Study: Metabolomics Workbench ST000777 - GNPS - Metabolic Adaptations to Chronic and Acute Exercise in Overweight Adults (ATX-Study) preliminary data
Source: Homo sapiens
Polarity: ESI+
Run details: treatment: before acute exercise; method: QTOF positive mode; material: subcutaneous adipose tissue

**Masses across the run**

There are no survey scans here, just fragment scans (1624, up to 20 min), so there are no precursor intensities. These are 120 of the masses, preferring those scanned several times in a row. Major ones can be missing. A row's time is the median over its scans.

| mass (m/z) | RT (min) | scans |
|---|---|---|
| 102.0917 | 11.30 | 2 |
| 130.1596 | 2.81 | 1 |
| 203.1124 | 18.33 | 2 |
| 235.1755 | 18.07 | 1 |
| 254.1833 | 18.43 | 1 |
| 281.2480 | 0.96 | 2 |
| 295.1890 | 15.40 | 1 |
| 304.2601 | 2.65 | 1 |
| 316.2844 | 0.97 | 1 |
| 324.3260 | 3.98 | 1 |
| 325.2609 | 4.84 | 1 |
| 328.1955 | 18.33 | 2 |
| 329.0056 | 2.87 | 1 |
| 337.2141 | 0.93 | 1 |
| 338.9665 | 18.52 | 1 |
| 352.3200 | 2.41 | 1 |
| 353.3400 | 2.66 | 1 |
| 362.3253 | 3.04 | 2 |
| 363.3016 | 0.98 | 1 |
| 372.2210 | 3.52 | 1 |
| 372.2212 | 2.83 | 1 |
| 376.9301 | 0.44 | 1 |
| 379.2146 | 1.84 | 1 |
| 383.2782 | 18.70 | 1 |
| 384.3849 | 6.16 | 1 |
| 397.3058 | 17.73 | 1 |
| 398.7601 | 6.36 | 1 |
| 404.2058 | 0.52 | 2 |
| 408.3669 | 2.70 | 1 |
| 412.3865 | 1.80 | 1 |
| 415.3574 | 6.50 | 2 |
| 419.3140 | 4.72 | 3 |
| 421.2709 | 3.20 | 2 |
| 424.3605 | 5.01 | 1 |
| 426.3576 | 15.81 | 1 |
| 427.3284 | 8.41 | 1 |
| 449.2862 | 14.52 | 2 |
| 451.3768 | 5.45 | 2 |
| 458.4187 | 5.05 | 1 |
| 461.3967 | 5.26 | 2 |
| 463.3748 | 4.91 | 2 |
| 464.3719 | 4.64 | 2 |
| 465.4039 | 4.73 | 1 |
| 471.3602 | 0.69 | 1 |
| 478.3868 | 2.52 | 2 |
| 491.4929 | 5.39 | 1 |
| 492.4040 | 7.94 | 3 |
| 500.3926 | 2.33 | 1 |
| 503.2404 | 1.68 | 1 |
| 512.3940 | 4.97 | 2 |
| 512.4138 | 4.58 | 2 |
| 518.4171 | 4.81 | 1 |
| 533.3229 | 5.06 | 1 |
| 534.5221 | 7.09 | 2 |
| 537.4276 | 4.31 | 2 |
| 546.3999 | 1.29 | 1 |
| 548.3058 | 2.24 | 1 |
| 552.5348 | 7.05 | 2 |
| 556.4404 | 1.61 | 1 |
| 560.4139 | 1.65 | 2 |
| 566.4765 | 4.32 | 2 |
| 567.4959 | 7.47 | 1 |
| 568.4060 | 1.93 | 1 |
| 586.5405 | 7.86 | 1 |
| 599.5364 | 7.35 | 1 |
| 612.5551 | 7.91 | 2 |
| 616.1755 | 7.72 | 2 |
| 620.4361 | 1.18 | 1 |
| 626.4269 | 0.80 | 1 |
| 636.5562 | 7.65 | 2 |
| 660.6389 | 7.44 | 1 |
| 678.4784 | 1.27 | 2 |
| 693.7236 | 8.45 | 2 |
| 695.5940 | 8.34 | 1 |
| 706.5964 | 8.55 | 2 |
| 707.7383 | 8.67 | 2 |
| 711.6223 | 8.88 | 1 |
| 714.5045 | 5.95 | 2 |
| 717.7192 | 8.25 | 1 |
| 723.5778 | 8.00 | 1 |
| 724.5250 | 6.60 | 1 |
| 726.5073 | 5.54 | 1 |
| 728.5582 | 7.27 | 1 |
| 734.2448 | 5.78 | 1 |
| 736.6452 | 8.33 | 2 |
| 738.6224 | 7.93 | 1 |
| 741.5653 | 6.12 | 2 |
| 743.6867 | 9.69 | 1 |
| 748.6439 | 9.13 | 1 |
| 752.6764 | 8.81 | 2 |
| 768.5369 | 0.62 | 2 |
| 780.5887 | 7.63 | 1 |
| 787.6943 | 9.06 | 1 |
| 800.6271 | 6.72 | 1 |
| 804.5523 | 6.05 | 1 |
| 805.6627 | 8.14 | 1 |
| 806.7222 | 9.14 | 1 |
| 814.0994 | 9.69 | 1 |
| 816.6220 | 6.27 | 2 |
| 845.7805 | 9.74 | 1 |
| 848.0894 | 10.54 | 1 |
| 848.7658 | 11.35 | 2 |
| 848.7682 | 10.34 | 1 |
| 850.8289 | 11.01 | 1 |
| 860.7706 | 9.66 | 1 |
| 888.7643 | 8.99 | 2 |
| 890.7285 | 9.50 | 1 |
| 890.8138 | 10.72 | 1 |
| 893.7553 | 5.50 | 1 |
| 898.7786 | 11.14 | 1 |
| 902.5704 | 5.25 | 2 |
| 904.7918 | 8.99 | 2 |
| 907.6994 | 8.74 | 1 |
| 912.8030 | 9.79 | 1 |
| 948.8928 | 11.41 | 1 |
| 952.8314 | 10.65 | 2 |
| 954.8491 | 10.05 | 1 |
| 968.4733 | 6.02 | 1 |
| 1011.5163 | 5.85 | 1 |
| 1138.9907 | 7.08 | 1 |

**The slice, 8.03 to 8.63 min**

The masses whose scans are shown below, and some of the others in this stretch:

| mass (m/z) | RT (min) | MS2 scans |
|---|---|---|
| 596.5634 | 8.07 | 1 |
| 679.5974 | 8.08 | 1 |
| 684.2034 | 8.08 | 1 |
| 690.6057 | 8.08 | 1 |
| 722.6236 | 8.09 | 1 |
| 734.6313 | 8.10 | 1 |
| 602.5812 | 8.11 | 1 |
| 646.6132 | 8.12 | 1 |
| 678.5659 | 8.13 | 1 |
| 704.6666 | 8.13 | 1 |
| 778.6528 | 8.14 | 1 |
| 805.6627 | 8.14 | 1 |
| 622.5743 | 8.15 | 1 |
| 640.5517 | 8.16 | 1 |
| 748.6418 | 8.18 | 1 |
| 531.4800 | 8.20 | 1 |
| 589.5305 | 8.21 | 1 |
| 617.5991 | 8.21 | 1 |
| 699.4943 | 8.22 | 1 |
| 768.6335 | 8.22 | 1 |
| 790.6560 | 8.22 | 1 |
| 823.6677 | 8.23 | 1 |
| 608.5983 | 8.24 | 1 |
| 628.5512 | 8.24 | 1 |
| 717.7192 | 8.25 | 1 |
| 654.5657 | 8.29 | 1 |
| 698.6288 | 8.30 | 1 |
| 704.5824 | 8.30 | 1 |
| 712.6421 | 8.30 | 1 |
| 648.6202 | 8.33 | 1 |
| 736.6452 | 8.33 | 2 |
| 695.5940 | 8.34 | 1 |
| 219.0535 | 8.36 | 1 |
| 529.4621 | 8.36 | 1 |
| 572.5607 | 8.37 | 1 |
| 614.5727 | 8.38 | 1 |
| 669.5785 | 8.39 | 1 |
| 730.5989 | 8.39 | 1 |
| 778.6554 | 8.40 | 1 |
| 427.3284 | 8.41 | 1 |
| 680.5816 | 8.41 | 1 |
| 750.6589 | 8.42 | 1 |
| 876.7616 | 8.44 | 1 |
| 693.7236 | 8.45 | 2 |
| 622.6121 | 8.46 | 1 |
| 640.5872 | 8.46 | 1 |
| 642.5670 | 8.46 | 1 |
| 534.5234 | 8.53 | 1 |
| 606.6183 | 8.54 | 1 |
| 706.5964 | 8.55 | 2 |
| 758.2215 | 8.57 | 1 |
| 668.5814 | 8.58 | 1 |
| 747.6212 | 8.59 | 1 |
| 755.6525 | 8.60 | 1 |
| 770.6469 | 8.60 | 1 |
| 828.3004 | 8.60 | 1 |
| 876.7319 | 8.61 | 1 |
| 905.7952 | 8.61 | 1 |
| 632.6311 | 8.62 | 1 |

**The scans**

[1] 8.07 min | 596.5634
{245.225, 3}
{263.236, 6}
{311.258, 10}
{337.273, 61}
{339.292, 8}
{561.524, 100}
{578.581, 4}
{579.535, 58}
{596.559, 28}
Best ion formula, uncertain: C37H74NO4+.
Peaks:
596.559 C37H74NO4+ (precursor)
579.535 C37H71O4+
561.524 C37H69O3+
339.292 C21H39O3+
311.258 C19H35O3+
263.236 C18H31O+

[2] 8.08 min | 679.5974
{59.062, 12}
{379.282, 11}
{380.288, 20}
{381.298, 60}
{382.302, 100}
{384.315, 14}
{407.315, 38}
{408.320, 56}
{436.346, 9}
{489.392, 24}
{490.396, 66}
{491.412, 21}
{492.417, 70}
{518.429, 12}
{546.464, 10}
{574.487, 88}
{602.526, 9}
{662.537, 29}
Best ion formula, uncertain: C41H79N2O5+. This ion alone may not settle the call.

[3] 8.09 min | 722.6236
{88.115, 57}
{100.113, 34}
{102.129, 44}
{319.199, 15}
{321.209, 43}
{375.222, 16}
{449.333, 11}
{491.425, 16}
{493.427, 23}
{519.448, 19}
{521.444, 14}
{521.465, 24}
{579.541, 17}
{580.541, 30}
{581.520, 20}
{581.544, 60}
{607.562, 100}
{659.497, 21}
By mass alone: 102.129 C6H16N+, 100.113 C6H14N+. No confident formula. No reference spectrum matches.

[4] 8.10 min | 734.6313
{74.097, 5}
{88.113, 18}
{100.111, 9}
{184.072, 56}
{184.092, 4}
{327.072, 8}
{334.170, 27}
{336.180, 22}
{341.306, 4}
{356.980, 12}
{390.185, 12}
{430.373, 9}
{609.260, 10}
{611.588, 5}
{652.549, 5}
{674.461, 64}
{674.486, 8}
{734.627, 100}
By mass alone: 100.111 C6H14N+, 88.113 C5H14N+, 74.097 C4H12N+. No confident formula. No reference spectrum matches.

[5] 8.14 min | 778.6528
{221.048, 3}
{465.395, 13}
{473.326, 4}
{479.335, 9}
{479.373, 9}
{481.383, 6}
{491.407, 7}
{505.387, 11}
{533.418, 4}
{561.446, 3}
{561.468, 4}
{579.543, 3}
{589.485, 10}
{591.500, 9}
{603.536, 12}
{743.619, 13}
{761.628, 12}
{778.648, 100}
Losses from the precursor: NH3 to 761.628, H2O + NH3 to 743.619. No confident formula. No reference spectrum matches.

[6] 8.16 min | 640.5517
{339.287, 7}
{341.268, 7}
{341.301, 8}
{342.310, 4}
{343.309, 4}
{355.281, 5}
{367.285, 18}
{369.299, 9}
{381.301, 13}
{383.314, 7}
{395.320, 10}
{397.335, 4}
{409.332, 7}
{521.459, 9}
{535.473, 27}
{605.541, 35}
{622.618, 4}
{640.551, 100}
Best ion formula, uncertain: C38H74NO6+.
Peaks:
640.551 C38H74NO6+ (precursor)
535.473 C34H63O4+
521.459 C33H61O4+
409.332 C25H45O4+
397.335 C24H45O4+
383.314 C23H43O4+
381.301 C23H41O4+
369.299 C22H41O4+
367.285 C22H39O4+
341.268 C20H37O4+

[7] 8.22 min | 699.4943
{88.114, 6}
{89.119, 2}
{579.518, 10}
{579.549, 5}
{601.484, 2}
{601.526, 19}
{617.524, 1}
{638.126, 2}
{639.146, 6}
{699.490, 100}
Composition C37H73NaO8P+; not identified further. This scan alone may not settle the call.

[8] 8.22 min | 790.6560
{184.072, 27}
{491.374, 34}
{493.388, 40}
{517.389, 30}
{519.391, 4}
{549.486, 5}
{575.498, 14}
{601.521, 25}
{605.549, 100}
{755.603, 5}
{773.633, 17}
Best ion formula, uncertain: C48H88NO7+.
Peaks:
773.633 C48H85O7+
605.549 C39H73O4+
601.521 C39H69O4+
549.486 C35H65O4+
517.389 C32H53O5+
493.388 C30H53O5+
491.374 C30H51O5+

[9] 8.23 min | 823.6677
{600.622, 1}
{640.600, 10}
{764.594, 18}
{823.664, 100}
Probably SM 41:1;O2, C46H93N2O6P, as [M+Na]+.
Peaks:
823.664 C46H93N2NaO6P+ (precursor)
764.594 C43H84NNaO6P+

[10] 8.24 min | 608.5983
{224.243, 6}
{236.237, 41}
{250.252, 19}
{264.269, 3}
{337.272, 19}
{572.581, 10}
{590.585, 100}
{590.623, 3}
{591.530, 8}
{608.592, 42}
Tentatively the lipid Cer 39:1;O2 (C39H77NO3, [M+H]+).
Peaks:
608.592 C39H78NO3+ (precursor)
590.585 C39H76NO2+
572.581 C39H74NO+
250.252 C17H32N+
236.237 C16H30N+

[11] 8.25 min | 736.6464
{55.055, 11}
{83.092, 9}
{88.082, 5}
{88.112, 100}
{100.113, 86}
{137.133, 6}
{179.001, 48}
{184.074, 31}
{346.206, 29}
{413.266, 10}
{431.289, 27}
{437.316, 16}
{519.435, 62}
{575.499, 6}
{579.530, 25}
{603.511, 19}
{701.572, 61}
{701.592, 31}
By mass alone: 137.133 C10H17+, 100.113 C6H14N+, 88.112 C5H14N+, 55.055 C4H7+. No confident formula. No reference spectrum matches.

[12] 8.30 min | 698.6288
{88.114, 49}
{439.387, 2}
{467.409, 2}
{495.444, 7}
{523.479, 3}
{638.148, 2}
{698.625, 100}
Composition C42H84NO6+; not identified further. This scan alone may not settle the call.

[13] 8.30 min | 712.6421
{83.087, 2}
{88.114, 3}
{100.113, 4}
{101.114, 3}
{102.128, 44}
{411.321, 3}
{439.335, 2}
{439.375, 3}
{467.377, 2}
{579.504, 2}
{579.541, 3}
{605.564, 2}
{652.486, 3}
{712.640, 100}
Best ion formula, uncertain: C43H86NO6+. This scan alone may not settle the call.
Peaks:
712.640 C43H86NO6+ (precursor)
439.375 C27H51O4+

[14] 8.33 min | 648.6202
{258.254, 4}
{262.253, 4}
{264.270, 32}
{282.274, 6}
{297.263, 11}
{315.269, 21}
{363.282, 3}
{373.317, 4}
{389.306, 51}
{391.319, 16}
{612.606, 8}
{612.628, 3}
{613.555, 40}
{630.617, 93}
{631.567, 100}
Composition C42H82NO3+; not identified further.

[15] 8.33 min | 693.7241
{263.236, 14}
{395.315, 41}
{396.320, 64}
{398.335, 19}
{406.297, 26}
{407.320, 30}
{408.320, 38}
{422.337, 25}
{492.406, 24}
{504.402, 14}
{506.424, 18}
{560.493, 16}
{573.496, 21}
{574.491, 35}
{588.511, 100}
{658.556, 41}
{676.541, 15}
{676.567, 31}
No confident formula. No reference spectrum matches.

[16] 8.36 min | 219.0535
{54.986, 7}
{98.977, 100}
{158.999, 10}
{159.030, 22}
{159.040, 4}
Likely metal adduct ion.

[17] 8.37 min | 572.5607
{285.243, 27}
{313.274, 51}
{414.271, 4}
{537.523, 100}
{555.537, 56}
Best ion formula, uncertain: C35H74NO4+.
Peaks:
555.537 C35H71O4+
537.523 C35H69O3+
313.274 C19H37O3+
285.243 C17H33O3+

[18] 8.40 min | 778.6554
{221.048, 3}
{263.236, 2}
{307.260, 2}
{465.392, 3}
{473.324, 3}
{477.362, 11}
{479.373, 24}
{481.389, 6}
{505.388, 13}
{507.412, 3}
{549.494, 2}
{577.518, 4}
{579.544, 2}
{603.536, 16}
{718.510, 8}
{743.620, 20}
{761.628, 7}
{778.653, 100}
Best ion formula, uncertain: C47H88NO7+.
Peaks:
778.653 C47H88NO7+ (precursor)
761.628 C47H85O7+
743.620 C47H83O6+
603.536 C39H71O4+
577.518 C37H69O4+
505.388 C31H53O5+
481.389 C29H53O5+
479.373 C29H51O5+
477.362 C29H49O5+
465.392 C29H53O4+
263.236 C18H31O+

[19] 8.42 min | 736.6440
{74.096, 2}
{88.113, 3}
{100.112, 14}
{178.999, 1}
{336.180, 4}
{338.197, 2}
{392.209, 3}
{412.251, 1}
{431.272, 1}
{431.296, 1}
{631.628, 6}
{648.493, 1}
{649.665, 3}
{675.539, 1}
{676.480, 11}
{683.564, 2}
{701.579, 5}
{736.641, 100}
Best ion formula, uncertain: C45H86NO6+. This scan alone may not settle the call.

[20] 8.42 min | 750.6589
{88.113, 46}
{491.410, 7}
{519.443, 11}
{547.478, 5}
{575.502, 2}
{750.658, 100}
Best ion formula, uncertain: C46H88NO6+.
Peaks:
750.658 C46H88NO6+ (precursor)
519.443 C33H59O4+
491.410 C31H55O4+

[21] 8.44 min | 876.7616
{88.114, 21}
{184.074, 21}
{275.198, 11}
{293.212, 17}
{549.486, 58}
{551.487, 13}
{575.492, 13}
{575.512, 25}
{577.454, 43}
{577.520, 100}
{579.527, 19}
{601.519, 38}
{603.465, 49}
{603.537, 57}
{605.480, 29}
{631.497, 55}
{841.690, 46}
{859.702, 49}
By mass alone: 88.114 C5H14N+. No confident formula. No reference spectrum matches.

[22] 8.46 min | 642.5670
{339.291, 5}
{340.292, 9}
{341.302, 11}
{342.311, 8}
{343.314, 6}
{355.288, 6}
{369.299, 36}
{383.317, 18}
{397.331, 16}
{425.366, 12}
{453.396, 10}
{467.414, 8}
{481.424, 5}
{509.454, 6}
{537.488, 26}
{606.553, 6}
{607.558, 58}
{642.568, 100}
Best ion formula, uncertain: C38H76NO6+.
Peaks:
642.568 C38H76NO6+ (precursor)
537.488 C34H65O4+
509.454 C32H61O4+
481.424 C30H57O4+
467.414 C29H55O4+
453.396 C28H53O4+
425.366 C26H49O4+
397.331 C24H45O4+
383.317 C23H43O4+
369.299 C22H41O4+
339.291 C21H39O3+

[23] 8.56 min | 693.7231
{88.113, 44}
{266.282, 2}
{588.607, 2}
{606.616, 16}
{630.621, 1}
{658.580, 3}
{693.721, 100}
By mass alone: 88.113 C5H14N+. Ranked ion formulas (unconfirmed): C45H93N2O2+, score 0.33. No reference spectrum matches.

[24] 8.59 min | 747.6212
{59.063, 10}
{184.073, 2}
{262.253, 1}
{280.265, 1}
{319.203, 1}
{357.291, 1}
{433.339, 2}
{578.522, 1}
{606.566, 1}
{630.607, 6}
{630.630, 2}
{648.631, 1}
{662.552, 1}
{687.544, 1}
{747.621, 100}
Best ion formula, uncertain: C45H83N2O6+. This ion alone may not settle the call.

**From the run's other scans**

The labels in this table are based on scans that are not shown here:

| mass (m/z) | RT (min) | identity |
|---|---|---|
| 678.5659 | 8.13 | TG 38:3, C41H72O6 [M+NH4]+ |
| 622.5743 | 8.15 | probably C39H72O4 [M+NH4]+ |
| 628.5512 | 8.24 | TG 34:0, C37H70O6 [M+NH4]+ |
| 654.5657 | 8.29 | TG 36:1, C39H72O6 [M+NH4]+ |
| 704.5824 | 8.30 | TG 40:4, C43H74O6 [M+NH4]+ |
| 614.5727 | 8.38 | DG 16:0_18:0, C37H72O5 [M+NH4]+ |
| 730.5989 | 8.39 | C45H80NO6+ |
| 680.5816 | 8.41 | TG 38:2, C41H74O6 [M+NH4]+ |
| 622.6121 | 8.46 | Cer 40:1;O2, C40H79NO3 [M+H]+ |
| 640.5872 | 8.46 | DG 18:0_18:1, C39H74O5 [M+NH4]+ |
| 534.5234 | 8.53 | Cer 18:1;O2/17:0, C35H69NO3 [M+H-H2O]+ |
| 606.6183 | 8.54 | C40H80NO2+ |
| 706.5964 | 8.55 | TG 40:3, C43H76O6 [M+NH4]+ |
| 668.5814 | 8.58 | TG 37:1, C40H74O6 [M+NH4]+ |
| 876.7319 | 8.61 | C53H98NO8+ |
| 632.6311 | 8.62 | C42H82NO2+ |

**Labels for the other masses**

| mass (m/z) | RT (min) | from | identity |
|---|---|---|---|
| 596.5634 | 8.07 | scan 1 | tentatively C37H74NO4+ |
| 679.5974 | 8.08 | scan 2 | tentatively C41H79N2O5+ |
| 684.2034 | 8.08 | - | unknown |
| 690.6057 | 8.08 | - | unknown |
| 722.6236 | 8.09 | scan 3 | unknown |
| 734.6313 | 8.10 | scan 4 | unknown |
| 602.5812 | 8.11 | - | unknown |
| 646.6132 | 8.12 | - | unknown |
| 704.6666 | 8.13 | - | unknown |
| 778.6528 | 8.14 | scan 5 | unknown |
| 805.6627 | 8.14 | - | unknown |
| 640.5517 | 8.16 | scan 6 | tentatively C38H74NO6+ |
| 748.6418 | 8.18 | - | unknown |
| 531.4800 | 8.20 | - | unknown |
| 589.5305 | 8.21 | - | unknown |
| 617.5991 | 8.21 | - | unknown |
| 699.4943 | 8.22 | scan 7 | probably C37H73NaO8P+ |
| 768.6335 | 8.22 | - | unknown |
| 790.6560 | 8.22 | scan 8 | tentatively C48H88NO7+ |
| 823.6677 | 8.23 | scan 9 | likely SM 41:1;O2, C46H93N2O6P [M+Na]+ |
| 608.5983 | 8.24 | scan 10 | tentatively Cer 39:1;O2, C39H77NO3 [M+H]+ |
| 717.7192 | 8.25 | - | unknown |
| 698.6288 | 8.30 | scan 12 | probably C42H84NO6+ |
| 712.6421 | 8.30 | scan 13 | tentatively C43H86NO6+ |
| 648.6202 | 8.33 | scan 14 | probably C42H82NO3+ |
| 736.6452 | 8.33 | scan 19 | tentatively C45H86NO6+ |
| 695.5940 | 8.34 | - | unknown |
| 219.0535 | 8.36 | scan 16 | probably a metal adduct ion |
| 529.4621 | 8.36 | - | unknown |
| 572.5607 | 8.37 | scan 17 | tentatively C35H74NO4+ |
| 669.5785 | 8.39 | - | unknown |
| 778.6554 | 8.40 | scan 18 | tentatively C47H88NO7+ |
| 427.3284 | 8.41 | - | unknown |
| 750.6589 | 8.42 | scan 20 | tentatively C46H88NO6+ |
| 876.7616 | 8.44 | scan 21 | unknown |
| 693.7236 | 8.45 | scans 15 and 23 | unknown |
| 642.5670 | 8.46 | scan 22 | tentatively C38H76NO6+ |
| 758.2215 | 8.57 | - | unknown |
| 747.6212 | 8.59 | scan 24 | tentatively C45H83N2O6+ |
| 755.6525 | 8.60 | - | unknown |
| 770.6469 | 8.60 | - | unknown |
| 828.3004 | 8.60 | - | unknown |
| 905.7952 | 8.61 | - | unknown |